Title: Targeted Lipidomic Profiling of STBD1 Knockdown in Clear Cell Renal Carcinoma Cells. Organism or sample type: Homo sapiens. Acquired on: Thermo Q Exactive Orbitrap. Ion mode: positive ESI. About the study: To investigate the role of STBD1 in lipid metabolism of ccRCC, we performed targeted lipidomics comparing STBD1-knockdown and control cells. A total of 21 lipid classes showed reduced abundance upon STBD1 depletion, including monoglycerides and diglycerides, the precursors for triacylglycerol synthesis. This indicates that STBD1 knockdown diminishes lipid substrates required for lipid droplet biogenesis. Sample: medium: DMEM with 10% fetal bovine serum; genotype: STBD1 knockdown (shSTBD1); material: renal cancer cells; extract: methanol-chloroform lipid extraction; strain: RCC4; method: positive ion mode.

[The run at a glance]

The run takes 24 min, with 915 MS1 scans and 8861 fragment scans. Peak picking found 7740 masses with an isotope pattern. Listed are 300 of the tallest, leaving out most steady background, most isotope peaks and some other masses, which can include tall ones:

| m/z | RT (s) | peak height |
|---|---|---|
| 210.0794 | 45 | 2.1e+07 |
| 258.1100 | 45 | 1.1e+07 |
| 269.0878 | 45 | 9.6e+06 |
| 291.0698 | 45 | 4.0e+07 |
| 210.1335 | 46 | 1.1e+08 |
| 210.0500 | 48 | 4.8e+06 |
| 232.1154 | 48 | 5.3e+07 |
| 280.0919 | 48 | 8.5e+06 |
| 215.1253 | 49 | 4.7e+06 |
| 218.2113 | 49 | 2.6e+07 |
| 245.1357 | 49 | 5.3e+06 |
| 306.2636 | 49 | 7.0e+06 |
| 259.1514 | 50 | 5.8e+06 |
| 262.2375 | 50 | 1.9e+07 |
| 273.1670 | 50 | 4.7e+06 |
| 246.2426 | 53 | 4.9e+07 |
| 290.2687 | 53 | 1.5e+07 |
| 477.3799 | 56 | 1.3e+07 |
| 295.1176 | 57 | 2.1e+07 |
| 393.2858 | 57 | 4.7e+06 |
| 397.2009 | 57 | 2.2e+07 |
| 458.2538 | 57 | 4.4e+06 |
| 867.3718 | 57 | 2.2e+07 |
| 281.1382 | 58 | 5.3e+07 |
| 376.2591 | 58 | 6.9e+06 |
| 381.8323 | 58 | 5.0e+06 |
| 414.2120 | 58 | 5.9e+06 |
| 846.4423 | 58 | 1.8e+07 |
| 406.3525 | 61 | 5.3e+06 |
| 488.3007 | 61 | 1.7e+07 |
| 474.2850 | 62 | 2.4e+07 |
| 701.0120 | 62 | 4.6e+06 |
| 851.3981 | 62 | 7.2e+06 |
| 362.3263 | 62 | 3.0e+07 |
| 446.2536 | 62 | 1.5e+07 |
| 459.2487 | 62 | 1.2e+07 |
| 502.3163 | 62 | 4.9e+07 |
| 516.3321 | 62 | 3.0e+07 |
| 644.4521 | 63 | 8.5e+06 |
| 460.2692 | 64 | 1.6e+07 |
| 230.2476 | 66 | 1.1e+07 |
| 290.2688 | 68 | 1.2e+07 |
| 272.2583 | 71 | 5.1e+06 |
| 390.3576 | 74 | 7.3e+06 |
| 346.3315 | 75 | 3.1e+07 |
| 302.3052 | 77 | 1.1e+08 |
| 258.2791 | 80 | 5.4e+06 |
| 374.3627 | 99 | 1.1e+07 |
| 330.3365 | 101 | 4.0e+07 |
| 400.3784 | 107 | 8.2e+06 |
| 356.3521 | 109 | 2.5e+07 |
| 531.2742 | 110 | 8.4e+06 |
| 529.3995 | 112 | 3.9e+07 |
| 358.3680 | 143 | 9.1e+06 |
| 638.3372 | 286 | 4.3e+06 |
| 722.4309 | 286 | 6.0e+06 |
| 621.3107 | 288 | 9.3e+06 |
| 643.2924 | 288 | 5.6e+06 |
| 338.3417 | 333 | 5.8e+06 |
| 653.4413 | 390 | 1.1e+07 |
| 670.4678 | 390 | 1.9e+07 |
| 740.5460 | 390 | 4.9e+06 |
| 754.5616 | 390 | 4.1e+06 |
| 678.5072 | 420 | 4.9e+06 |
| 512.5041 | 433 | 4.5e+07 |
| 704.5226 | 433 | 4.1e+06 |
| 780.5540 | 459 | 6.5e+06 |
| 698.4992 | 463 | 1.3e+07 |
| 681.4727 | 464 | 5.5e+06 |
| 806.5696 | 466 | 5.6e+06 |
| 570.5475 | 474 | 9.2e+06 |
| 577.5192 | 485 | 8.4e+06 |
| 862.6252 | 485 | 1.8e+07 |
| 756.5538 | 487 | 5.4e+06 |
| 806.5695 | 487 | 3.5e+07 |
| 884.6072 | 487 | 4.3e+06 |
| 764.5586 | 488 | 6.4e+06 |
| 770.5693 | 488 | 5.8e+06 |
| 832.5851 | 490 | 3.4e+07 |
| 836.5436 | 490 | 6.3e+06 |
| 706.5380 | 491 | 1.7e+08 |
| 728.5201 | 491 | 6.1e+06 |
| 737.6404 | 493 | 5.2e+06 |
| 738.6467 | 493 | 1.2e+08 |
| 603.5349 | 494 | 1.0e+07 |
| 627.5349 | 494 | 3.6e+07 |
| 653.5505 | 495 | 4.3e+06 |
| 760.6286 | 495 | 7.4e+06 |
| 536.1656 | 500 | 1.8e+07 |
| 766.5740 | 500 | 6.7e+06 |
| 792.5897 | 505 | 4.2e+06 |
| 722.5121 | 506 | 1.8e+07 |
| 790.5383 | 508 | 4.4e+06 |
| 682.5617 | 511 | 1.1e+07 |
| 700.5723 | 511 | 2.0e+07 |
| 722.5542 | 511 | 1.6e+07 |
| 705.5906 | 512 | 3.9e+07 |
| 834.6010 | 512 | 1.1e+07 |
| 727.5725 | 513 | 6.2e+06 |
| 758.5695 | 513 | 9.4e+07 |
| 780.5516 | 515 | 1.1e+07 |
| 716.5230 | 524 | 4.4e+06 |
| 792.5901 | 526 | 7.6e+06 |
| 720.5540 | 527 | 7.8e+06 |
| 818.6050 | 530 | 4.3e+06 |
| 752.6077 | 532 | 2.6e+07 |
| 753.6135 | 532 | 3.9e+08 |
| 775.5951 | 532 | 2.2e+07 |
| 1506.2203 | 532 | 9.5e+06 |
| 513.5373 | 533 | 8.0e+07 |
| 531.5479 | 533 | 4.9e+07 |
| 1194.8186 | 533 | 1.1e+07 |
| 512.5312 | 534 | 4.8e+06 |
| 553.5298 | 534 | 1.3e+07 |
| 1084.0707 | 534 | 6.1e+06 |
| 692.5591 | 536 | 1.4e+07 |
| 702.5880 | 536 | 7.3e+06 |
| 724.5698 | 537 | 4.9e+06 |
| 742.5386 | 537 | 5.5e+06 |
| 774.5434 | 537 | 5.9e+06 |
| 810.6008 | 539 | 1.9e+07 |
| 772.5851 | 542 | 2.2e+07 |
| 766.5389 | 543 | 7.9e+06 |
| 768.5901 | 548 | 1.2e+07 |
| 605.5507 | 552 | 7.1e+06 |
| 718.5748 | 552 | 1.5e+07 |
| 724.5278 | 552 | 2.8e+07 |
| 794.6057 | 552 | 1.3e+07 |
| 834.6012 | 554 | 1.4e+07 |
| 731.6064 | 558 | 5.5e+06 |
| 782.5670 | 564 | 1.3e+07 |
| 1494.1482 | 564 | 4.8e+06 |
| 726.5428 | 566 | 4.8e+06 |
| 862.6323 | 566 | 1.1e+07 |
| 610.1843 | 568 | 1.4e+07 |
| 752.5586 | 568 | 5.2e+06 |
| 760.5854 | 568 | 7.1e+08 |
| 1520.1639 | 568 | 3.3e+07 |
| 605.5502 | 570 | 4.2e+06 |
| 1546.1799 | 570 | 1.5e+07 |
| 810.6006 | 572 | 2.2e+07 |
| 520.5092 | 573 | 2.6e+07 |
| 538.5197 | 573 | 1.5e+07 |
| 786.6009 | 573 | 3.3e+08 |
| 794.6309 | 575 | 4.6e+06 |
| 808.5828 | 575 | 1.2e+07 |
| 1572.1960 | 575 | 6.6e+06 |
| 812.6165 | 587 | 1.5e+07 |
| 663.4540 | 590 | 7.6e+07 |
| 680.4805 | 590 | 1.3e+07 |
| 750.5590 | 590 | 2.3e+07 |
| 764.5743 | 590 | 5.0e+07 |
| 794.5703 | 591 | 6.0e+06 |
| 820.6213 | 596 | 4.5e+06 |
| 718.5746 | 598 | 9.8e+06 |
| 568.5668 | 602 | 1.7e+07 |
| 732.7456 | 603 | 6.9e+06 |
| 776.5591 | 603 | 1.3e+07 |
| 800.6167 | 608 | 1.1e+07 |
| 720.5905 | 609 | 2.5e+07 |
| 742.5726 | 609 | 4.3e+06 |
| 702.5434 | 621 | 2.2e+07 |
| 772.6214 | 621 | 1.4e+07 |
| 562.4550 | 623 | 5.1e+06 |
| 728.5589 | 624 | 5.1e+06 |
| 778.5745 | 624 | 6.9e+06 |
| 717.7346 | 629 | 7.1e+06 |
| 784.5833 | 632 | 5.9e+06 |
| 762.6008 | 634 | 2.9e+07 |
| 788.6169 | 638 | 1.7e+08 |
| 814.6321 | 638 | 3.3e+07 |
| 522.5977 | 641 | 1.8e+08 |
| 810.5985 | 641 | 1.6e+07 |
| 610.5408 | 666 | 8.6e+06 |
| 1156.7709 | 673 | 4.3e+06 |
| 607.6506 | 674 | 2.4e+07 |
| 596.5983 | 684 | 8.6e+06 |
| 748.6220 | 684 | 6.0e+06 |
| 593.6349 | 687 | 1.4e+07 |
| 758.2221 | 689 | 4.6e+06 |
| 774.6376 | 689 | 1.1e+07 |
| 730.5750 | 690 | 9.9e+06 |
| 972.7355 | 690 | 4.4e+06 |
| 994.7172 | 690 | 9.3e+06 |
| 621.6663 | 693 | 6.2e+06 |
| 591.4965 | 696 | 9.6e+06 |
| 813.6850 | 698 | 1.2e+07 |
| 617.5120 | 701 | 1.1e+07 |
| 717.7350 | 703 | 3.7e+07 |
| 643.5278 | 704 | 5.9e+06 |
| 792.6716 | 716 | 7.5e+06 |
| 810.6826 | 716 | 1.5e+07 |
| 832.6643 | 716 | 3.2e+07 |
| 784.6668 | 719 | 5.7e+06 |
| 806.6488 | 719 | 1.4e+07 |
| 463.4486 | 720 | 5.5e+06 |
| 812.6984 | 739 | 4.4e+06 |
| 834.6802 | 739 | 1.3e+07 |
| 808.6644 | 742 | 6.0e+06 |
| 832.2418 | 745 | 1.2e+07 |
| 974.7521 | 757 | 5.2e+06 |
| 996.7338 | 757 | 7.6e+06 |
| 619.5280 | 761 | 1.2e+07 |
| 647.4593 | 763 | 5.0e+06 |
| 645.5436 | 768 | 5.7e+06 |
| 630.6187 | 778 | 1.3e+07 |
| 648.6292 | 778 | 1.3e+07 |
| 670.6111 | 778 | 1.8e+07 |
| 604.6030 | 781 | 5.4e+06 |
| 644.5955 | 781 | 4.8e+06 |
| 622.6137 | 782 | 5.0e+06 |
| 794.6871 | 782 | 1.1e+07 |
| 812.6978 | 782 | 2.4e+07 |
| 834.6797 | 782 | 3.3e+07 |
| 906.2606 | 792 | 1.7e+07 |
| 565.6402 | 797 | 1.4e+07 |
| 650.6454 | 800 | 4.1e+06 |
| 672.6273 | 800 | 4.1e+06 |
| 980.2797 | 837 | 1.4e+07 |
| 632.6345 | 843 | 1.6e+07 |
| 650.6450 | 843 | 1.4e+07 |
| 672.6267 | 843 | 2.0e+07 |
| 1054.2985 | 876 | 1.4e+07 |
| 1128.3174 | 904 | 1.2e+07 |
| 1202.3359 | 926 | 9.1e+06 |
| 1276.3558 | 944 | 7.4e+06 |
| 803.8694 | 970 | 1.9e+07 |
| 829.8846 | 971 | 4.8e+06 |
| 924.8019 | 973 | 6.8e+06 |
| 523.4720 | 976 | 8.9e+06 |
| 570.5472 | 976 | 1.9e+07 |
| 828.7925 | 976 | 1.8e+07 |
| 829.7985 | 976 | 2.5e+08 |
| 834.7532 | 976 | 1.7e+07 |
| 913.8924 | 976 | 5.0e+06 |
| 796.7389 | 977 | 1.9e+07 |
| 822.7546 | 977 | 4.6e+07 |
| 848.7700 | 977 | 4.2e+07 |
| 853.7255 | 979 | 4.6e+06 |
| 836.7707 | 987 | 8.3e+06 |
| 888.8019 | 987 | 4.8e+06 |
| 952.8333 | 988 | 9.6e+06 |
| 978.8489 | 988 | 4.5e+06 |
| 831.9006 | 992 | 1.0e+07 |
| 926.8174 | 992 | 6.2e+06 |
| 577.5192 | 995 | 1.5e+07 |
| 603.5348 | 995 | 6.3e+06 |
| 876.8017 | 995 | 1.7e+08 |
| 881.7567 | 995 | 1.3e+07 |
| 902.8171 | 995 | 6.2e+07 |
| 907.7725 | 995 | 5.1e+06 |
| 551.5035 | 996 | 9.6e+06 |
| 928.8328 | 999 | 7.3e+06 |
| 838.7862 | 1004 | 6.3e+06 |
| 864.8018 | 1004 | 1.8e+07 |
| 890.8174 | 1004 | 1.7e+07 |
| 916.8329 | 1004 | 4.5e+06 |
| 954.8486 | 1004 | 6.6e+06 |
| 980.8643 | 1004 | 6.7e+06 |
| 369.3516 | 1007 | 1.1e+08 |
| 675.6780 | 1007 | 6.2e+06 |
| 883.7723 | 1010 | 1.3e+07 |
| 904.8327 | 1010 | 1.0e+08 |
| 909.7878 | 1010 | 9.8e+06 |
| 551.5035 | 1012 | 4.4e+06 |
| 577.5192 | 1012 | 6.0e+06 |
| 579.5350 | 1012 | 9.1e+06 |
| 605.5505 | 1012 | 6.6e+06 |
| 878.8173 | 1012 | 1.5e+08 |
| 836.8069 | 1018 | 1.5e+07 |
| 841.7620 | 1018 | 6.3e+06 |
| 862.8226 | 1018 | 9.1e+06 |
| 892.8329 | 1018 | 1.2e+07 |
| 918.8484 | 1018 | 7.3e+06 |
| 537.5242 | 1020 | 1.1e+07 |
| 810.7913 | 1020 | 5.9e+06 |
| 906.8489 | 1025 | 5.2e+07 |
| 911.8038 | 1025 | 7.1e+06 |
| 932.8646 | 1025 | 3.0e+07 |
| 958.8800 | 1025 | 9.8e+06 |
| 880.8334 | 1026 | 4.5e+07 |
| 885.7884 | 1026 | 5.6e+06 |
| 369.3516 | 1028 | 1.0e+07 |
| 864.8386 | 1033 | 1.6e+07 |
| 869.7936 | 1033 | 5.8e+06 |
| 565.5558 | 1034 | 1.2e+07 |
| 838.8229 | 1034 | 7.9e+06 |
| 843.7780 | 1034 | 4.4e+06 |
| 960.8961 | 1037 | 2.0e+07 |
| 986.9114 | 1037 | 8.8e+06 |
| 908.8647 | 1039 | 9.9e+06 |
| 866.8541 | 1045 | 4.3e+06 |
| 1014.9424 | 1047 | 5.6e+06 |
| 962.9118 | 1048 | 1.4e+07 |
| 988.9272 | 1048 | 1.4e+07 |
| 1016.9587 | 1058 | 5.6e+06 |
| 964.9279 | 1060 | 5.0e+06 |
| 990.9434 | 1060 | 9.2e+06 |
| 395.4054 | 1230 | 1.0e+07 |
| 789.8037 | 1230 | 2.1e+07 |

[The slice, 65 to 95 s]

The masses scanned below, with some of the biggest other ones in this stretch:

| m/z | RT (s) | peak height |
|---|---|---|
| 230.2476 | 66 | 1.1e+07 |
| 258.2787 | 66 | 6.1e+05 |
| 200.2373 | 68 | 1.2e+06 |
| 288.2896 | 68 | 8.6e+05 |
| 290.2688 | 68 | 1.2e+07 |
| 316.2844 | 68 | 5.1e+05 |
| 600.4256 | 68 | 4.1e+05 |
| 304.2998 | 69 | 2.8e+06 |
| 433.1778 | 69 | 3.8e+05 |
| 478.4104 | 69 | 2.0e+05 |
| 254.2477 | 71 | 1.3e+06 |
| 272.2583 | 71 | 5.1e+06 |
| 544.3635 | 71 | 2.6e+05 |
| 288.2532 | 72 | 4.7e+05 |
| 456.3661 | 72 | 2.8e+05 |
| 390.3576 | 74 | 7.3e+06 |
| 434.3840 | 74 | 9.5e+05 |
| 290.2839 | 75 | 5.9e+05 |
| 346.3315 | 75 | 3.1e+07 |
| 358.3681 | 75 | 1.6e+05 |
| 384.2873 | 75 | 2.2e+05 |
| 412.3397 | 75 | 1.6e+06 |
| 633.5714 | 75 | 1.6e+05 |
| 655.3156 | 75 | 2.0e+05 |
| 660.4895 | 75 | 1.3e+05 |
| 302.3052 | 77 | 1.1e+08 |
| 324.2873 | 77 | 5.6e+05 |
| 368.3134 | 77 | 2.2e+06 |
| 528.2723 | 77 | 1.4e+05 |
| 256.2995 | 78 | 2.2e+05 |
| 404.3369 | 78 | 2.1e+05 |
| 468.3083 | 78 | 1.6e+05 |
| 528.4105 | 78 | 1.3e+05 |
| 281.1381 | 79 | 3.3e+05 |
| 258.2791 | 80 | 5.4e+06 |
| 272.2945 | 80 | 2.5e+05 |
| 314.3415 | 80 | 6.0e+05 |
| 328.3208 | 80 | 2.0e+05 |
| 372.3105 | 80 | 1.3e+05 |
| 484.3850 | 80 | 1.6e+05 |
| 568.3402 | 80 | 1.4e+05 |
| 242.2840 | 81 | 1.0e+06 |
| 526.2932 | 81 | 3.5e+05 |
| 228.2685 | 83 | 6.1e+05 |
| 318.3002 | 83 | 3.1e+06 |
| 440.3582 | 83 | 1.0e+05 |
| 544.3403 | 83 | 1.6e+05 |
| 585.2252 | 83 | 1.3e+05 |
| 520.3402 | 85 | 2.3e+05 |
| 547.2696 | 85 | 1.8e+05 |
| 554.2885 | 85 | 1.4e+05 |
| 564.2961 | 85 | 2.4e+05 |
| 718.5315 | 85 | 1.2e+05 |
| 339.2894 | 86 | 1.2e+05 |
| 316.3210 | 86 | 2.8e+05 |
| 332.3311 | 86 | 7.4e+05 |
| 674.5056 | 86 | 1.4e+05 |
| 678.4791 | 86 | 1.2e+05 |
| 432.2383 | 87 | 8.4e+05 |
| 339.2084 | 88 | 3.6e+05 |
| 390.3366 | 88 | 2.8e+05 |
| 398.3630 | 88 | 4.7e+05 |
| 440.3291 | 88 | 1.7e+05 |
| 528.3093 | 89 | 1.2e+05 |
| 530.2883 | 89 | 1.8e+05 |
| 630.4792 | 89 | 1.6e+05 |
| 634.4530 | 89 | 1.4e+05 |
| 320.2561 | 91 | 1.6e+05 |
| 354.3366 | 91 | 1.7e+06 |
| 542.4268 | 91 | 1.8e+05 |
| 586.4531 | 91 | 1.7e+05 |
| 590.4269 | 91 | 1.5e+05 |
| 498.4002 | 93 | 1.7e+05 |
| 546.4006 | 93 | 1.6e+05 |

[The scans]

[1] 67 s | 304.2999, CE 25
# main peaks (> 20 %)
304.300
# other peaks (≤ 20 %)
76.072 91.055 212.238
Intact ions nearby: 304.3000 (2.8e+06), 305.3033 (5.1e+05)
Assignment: Composition C21H38N+; not identified further. Likely class: Benzene and substituted derivatives.
Peak assignments: 91.055 C7H7+; 212.238 C14H30N+ (C7H8 lost); 304.300 precursor

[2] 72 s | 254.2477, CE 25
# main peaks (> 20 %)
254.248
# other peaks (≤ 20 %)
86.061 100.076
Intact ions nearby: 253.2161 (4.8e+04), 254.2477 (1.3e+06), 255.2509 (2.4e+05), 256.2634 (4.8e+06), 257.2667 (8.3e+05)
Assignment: Composition C16H32NO+; not identified further.
Peak assignments: 86.061 C4H8NO+; 100.076 C5H10NO+; 254.248 precursor

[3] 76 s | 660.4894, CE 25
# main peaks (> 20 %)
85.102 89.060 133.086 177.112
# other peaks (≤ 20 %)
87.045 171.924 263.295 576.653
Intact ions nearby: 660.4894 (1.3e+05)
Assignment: [M+NH4]+ of C32H66O12; a weak lead is CCCCCCCCCCOCCOCCOCCOCCOCCOCCOCCOCCOCCOCCOCCO or something close to it. Likely class: Organooxygen compounds.
Peak assignments: 85.102 C6H13+; 87.045 C4H7O2+; 89.060 C4H9O2+; 133.086 C6H13O3+; 177.112 C8H17O4+

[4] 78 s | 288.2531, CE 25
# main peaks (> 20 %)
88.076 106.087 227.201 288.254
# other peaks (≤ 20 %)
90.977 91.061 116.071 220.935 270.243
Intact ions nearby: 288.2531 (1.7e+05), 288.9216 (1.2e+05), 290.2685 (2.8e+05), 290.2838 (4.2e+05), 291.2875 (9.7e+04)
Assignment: [M+H]+ of C16H33NO3: Lauryl diethanolamide, CCCCCCCCCCCC(=O)N(CCO)CCO, or an isomer much like it. Likely class: Fatty Acyls.
Peak assignments: 88.076 C4H10NO+; 106.087 C4H12NO2+; 116.071 C5H10NO2+; 227.201 C14H27O2+ (C2H7NO lost); 270.243 C16H32NO2+ (H2O lost); 288.254 precursor
Structure candidates for C16H33NO3 [M+H]+, most likely first: Lauryl diethanolamide, CCCCCCCCCCCC(=O)N(CCO)CCO (0.16); other (0.84)

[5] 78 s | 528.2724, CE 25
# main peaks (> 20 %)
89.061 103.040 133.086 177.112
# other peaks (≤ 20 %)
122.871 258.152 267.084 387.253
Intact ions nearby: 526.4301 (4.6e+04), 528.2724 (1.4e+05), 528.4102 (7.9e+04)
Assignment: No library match. Formula: undetermined. Fragments with one fitting formula: 133.086 C6H13O3+, 103.040 C4H7O3+. Commonly read as 133.086 (polyethylene glycol unit), though other structures fit.

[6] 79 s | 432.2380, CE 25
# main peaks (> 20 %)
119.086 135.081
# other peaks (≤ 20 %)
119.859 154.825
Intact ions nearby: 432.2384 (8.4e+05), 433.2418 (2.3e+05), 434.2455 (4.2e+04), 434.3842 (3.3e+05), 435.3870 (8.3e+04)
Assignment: Composition C24H34NO6+; not identified further.
Peak assignments: 119.086 C9H11+; 135.081 C9H11O+

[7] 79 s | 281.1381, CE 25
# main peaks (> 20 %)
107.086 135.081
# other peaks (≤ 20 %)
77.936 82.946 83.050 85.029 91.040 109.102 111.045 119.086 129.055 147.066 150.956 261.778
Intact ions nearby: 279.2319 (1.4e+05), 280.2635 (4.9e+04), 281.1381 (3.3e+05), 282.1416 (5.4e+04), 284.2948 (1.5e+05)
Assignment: Composition C15H21O5+; not identified further.
Peak assignments: 83.050 C5H7O+; 85.029 C4H5O2+; 91.040 C3H7O3+; 107.086 C8H11+; 109.102 C8H13+; 111.045 C6H7O2+; 119.086 C9H11+; 129.055 C6H9O3+; 135.081 C9H11O+; 147.066 C6H11O4+
Structure candidates for C15H22O6 [M+H-H2O]+, most likely first: Cc1ccc(C2OC(CO)C(O)C(C(O)CO)O2)cc1C (0.09); Cc1ccc(C2OCC(O)C(C(O)C(O)CO)O2)c(C)c1 (0.05); other (0.86)

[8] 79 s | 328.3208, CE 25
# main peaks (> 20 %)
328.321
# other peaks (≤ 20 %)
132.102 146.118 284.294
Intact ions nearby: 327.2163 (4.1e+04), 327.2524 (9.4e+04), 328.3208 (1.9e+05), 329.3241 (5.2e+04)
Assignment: Composition C20H42NO2+; not identified further.
Peak assignments: 132.102 C6H14NO2+; 146.118 C7H16NO2+; 328.321 precursor

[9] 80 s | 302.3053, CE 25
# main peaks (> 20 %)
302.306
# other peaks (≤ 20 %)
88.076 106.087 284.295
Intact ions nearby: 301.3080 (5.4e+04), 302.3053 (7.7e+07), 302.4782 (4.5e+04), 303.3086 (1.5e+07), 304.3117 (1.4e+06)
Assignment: Composition C18H40NO2+; not identified further.

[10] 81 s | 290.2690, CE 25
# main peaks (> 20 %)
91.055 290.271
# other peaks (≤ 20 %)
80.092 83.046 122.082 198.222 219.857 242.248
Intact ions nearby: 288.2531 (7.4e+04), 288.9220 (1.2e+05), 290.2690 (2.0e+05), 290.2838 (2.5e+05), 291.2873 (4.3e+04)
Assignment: Likely formula C16H35NO3 ([M+H]+, ion C16H36NO3+). Likely class: Organonitrogen compounds. A better scan would help confirm this. The spectrum may be mixed.
Peak assignments: 91.055 C7H7+; 122.082 C4H12NO3+; 198.222 C13H28N+ (C3H8O3 lost); 242.248 C15H32NO+ (CH4O2 lost); 290.271 precursor
Structure candidates for C16H35NO3 [M+H]+, most likely first: N,N-bis(2-hydroxyethyl)dodecan-1-amine oxide, CCCCCCCCCCCC[N+]([O-])(CCO)CCO (0.42); other (0.58)

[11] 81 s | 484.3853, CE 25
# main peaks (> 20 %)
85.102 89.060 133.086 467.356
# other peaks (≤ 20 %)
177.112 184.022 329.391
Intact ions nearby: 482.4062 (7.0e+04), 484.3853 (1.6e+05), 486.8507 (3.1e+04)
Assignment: Likely formula C24H50O8 ([M+NH4]+, ion C24H54NO8+). Likely class: Organooxygen compounds.
Peak assignments: 85.102 C6H13+; 89.060 C4H9O2+; 133.086 C6H13O3+; 177.112 C8H17O4+
Structure candidates for C24H50O8 [M+NH4]+, most likely first: CCCCCCCCCCOCCOCCOCCOCCOCCOCCOCCO (0.49); CC(C)CCCCCCCOCCOCCOCCOCCOCCOCCOCCO (0.04); other (0.47)

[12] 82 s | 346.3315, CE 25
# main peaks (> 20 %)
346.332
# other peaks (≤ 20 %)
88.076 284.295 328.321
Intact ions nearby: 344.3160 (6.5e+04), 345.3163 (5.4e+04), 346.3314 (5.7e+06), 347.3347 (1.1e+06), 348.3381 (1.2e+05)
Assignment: Composition C20H44NO3+; not identified further.

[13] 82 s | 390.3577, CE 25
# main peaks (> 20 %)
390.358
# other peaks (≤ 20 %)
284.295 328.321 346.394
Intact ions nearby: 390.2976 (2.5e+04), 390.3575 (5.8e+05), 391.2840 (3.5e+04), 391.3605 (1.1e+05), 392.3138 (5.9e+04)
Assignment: Tentative composition C22H48NO4+.

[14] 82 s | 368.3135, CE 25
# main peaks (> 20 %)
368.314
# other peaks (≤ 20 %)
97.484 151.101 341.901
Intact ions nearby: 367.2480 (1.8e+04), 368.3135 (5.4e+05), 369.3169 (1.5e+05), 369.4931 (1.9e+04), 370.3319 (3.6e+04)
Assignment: Comes out with scan 12, and together they fit one molecule, C20H43NO3, as [M+H]+ there and [M+Na]+ here. That would make the ion C20H43NNaO3+.

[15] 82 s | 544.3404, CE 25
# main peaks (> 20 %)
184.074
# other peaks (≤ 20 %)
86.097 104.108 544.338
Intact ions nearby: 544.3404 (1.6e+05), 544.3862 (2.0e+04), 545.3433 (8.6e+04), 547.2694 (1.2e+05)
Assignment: Probably LPC 20:4, C28H50NO7P, as [M+H]+.
Peak assignments: 104.108 C5H14NO+; 184.074 C5H15NO4P+; 544.338 precursor

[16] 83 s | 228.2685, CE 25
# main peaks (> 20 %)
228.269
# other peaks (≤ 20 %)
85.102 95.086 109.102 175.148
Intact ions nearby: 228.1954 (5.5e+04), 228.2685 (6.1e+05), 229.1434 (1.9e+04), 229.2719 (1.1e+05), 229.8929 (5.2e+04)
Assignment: Composition C15H34N+; not identified further.

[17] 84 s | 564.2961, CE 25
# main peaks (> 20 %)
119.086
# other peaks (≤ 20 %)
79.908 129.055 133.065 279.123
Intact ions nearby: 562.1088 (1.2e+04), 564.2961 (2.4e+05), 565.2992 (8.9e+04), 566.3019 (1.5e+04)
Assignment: Tentative composition C33H42NO7+.
Peak assignments: 119.086 C9H11+; 129.055 C6H9O3+; 133.065 C9H9O+; 279.123 C15H19O5+

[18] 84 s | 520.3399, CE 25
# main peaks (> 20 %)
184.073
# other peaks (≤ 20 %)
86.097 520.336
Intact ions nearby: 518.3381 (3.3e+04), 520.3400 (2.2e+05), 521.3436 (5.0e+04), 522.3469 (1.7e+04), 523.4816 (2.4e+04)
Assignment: Probably LPC 18:2, C26H50NO7P, as [M+H]+.
Peak assignments: 184.073 C5H15NO4P+; 520.336 precursor

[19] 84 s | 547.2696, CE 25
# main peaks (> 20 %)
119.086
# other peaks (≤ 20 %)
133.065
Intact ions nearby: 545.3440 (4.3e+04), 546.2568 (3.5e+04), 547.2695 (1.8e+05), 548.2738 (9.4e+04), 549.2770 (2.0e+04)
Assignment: Comes out with scan 17, and the two masses fit one molecule, C33H38O7, as [M+NH4]+ there and [M+H]+ here. Without that clue: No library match. Tentative formulas, best first: C33H39O7+, score 0.84. Top candidate: [M+H]+ of C33H38O7. Fragments with one fitting formula: 119.086 C9H11+.

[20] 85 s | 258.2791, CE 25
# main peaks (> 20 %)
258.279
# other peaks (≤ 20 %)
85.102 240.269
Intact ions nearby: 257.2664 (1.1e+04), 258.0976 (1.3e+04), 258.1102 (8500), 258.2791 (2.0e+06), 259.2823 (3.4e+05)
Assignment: Composition C16H36NO+; not identified further. Possibly formed in the source.

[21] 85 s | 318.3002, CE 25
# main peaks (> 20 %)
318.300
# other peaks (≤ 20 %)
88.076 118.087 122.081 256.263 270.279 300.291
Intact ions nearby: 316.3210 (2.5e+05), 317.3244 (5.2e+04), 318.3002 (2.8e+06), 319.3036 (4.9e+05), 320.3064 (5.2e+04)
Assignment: Composition C18H40NO3+; not identified further.

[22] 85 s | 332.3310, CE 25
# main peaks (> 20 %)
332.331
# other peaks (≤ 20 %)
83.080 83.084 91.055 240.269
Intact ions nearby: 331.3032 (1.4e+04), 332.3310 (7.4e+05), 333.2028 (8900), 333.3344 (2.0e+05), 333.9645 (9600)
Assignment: [M]+ of C23H42N: Benzyl-dimethyl-tetradecylammonium, CCCCCCCCCCCCCC[N+](C)(C)Cc1ccccc1, or an isomer much like it. Likely class: Benzene and substituted derivatives.
Peak assignments: 91.055 C7H7+; 332.331 precursor

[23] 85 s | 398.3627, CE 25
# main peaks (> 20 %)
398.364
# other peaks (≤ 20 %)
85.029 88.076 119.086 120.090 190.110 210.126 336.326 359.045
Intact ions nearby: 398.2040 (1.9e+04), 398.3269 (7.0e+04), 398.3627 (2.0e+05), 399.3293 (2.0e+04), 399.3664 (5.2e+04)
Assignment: Tentative composition C24H48NO3+.
Peak assignments: 85.029 C4H5O2+; 88.076 C4H10NO+; 119.086 C9H11+; 398.364 precursor
Structure candidates for C24H47NO3 [M+H]+, most likely first: CCCCCC=CCC=CCCCCCCCCN(CCO)CCOCCO (0.16); other (0.84)

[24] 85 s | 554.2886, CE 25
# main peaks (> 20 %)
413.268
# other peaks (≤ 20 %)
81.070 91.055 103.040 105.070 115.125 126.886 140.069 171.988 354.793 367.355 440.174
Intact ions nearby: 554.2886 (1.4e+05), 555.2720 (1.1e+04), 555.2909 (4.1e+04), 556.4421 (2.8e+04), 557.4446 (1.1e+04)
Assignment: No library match. Formula: undetermined. Fragments with one fitting formula: 103.040 C4H7O3+, 91.055 C7H7+, 81.070 C6H9+.

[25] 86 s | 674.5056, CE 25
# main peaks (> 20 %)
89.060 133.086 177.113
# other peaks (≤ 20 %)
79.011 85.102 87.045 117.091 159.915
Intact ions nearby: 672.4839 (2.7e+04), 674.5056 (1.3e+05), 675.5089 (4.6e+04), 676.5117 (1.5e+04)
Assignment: [M+NH4]+ of C33H68O12; a weak lead is CCCCCCCCCCCOCCOCCOCCOCCOCCOCCOCCOCCOCCOCCOCCO or something close to it. Likely class: Organooxygen compounds.
Peak assignments: 85.102 C6H13+; 87.045 C4H7O2+; 89.060 C4H9O2+; 117.091 C6H13O2+; 133.086 C6H13O3+; 177.113 C8H17O4+

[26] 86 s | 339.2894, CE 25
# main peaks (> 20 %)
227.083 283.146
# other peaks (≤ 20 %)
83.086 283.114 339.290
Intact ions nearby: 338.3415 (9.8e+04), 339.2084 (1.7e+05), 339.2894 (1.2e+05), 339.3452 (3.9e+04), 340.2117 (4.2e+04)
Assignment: Tentative composition C21H39O3+. A better scan would help confirm this. Much of the strong signal is not assigned to this ion. The spectrum may be mixed.

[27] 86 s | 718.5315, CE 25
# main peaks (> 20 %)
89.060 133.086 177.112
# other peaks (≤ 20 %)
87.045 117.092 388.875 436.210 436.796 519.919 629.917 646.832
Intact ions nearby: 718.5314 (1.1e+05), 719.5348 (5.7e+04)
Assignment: [M+NH4]+ of C35H72O13; a weak lead is CCCCCCCCCCCOCCOCCOCCOCCOCCOCCOCCOCCOCCOCCOCCOCCO or something close to it. Likely class: Organooxygen compounds.
Peak assignments: 87.045 C4H7O2+; 89.060 C4H9O2+; 117.092 C6H13O2+; 133.086 C6H13O3+; 177.112 C8H17O4+

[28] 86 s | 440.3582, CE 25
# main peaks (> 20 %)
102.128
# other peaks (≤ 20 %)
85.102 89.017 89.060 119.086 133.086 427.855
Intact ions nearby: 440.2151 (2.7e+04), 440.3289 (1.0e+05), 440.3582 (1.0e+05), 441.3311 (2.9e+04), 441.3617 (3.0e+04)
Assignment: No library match. Formula: undetermined. Fragments with one fitting formula: 119.086 C9H11+, 102.128 C6H16N+, 89.060 C4H9O2+, 85.102 C6H13+. Commonly read as 89.060 (polyethylene glycol unit), though other structures fit. The spectrum may be mixed.

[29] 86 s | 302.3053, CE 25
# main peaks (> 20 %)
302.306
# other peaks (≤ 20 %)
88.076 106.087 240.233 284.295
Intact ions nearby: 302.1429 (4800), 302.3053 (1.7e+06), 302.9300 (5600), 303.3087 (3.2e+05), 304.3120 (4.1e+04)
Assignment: Composition C18H40NO2+; not identified further.
Peak assignments: 240.233 C15H30NO+; 284.295 C18H38NO+ (H2O lost); 302.306 precursor

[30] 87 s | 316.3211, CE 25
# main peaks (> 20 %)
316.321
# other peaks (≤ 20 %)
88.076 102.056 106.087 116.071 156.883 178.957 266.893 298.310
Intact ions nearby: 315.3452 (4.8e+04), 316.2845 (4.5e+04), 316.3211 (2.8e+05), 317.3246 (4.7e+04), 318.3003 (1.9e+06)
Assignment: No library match. Formula: undetermined. Fragments with one fitting formula: 116.071 C5H10NO2+, 106.087 C4H12NO2+, 102.056 C4H8NO2+, 88.076 C4H10NO+.

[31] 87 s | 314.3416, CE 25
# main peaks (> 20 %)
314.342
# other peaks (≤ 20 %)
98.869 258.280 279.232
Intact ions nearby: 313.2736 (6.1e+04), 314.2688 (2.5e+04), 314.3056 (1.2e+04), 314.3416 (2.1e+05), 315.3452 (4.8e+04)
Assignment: Composition C20H44NO+; not identified further.
Peak assignments: 258.280 C16H36NO+ (C4H8 lost); 314.342 precursor

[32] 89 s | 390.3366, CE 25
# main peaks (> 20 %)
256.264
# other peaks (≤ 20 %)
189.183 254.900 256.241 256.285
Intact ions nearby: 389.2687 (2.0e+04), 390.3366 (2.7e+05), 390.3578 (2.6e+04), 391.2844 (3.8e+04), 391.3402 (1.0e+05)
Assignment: Tentative composition C25H44NO2+.
Peak assignments: 256.264 C16H34NO+
Structure candidates for C25H43NO2 [M+H]+, most likely first: N-[2-(4-methoxyphenyl)ethyl]hexadecanamide, CCCCCCCCCCCCCCCC(=O)NCCc1ccc(OC)cc1 (0.11); N-[(2S)-1-hydroxy-3-phenylpropan-2-yl]hexadecanamide, CCCCCCCCCCCCCCCC(=O)NC(CO)Cc1ccccc1 (0.06); other (0.83)

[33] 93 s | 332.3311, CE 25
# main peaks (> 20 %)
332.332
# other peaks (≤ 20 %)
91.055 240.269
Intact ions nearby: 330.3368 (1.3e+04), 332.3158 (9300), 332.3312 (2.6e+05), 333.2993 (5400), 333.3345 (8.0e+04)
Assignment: [M]+ of C23H42N: Benzyl-dimethyl-tetradecylammonium, CCCCCCCCCCCCCC[N+](C)(C)Cc1ccccc1, or an isomer much like it. Likely class: Benzene and substituted derivatives.
Peak assignments: 91.055 C7H7+; 240.269 C16H34N+ (C7H8 lost); 332.332 precursor

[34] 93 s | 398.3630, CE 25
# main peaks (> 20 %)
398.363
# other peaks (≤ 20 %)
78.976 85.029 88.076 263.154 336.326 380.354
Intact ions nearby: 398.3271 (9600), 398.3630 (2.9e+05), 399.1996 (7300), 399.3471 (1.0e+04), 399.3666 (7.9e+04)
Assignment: Tentative composition C24H48NO3+.

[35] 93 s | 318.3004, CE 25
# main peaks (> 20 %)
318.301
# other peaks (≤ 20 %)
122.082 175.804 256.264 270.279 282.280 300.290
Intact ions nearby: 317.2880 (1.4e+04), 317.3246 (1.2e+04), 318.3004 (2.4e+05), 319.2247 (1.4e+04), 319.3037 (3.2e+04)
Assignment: Composition C18H40NO3+; not identified further.

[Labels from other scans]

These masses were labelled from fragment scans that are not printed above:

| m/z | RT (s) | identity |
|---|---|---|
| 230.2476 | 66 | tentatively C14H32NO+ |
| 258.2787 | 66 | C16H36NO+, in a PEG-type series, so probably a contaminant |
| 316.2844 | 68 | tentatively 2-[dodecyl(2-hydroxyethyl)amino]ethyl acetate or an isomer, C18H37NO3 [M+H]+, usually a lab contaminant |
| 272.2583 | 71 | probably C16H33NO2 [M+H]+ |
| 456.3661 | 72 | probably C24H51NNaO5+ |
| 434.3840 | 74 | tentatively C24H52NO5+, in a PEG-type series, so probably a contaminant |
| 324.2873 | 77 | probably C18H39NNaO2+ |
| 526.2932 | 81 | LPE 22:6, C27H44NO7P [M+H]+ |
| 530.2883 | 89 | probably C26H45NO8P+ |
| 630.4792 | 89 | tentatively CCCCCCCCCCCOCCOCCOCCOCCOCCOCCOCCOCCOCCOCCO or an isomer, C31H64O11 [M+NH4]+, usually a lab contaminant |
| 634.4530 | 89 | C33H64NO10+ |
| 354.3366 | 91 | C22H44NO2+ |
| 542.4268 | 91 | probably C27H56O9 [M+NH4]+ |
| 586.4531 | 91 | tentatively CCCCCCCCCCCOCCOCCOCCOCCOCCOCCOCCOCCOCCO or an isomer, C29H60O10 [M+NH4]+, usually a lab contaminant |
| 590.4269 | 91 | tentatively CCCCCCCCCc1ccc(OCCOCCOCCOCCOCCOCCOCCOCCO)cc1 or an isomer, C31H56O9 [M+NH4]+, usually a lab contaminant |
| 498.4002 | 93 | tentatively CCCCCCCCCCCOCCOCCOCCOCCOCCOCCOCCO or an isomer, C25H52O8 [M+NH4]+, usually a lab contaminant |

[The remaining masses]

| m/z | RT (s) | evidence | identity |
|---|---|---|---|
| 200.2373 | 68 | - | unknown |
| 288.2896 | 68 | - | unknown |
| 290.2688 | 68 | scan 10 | probably C16H35NO3 [M+H]+ (the spectrum may be mixed), in a PEG-type series, so probably a contaminant |
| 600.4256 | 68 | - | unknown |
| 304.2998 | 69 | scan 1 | C21H38N+ |
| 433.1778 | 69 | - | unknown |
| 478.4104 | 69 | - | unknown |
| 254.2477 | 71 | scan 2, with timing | probably [M+H-H2O]+ of the molecule that gives 272.2583 (C16H33NO2) |
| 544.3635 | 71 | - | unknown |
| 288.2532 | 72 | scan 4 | Lauryl diethanolamide or an isomer, C16H33NO3 [M+H]+, usually a lab contaminant |
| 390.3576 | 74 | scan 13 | tentatively C22H48NO4+, in a PEG-type series, so probably a contaminant |
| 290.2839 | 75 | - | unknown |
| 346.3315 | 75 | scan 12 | probably C20H44NO3+, which with 368.3134 and 384.2873 fits [M+H]+ of C20H43NO3, in a PEG-type series, so probably a contaminant |
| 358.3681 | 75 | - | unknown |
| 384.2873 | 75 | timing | probably [M+K]+ of the molecule that gives 346.3315 (C20H43NO3), in a PEG-type series, so probably a contaminant |
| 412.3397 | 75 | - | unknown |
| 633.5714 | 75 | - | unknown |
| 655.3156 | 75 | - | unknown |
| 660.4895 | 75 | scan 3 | tentatively CCCCCCCCCCOCCOCCOCCOCCOCCOCCOCCOCCOCCOCCOCCO or an isomer, C32H66O12 [M+NH4]+, usually a lab contaminant |
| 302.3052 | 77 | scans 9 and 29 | C18H40NO2+, in a PEG-type series, so probably a contaminant |
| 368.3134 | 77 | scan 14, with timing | probably [M+Na]+ of the molecule that gives 346.3315 (C20H43NO3), in a PEG-type series, so probably a contaminant |
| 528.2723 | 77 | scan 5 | unknown |
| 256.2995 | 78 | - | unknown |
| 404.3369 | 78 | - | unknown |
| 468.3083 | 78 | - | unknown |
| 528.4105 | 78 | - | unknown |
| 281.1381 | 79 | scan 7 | C15H21O5+ |
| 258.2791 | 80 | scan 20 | probably C16H36NO+, in a PEG-type series, so probably a contaminant |
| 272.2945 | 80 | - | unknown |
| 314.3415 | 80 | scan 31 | C20H44NO+ |
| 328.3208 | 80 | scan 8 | C20H42NO2+ |
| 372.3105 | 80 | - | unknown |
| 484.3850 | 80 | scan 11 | probably C24H50O8 [M+NH4]+ |
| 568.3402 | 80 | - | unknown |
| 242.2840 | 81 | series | likely a PEG-type polymer or detergent, one of a series with steps of C2H4O |
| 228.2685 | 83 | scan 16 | probably C15H34N+ |
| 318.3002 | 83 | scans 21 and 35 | probably C18H40NO3+ |
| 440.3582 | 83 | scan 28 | unknown |
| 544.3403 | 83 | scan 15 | likely LPC 20:4, C28H50NO7P [M+H]+ |
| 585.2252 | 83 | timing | probably [M+K]+ of the molecule that gives 564.2961 (tentatively C33H38O7) |
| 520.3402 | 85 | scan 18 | likely LPC 18:2, C26H50NO7P [M+H]+ |
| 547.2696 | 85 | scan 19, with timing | probably [M+H]+ of the molecule that gives 564.2961 (tentatively C33H38O7) |
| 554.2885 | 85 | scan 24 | unknown |
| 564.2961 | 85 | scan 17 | tentatively C33H42NO7+, which with 547.2696 and 585.2252 fits [M+NH4]+ of C33H38O7 |
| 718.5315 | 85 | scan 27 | tentatively CCCCCCCCCCCOCCOCCOCCOCCOCCOCCOCCOCCOCCOCCOCCOCCO or an isomer, C35H72O13 [M+NH4]+, usually a lab contaminant |
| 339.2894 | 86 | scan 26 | tentatively C21H39O3+ (the spectrum may be mixed) |
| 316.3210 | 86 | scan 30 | unknown |
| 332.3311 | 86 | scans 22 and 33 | Benzyl-dimethyl-tetradecylammonium or an isomer, C23H42N [M]+, usually a lab contaminant |
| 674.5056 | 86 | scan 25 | tentatively CCCCCCCCCCCOCCOCCOCCOCCOCCOCCOCCOCCOCCOCCOCCO or an isomer, C33H68O12 [M+NH4]+, usually a lab contaminant |
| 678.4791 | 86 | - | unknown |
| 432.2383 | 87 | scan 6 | C24H34NO6+ |
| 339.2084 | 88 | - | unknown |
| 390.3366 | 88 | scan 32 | tentatively C25H44NO2+ |
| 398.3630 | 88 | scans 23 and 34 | tentatively C24H48NO3+ |
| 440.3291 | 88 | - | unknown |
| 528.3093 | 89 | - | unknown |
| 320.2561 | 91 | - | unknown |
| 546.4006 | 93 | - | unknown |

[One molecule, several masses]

- At 71 s, 2 masses probably come from one molecule, C16H33NO2: 272.2583 [M+H]+ and 254.2477 [M+H-H2O]+.
- At 75 s, 3 masses probably come from one molecule, C20H43NO3, in a PEG-type series, so probably a contaminant: 346.3315 [M+H]+, 368.3134 [M+Na]+ and 384.2873 [M+K]+.
- At 85 s, 3 masses probably come from one molecule, C33H38O7: 564.2961 [M+NH4]+, 547.2696 [M+H]+ and 585.2252 [M+K]+.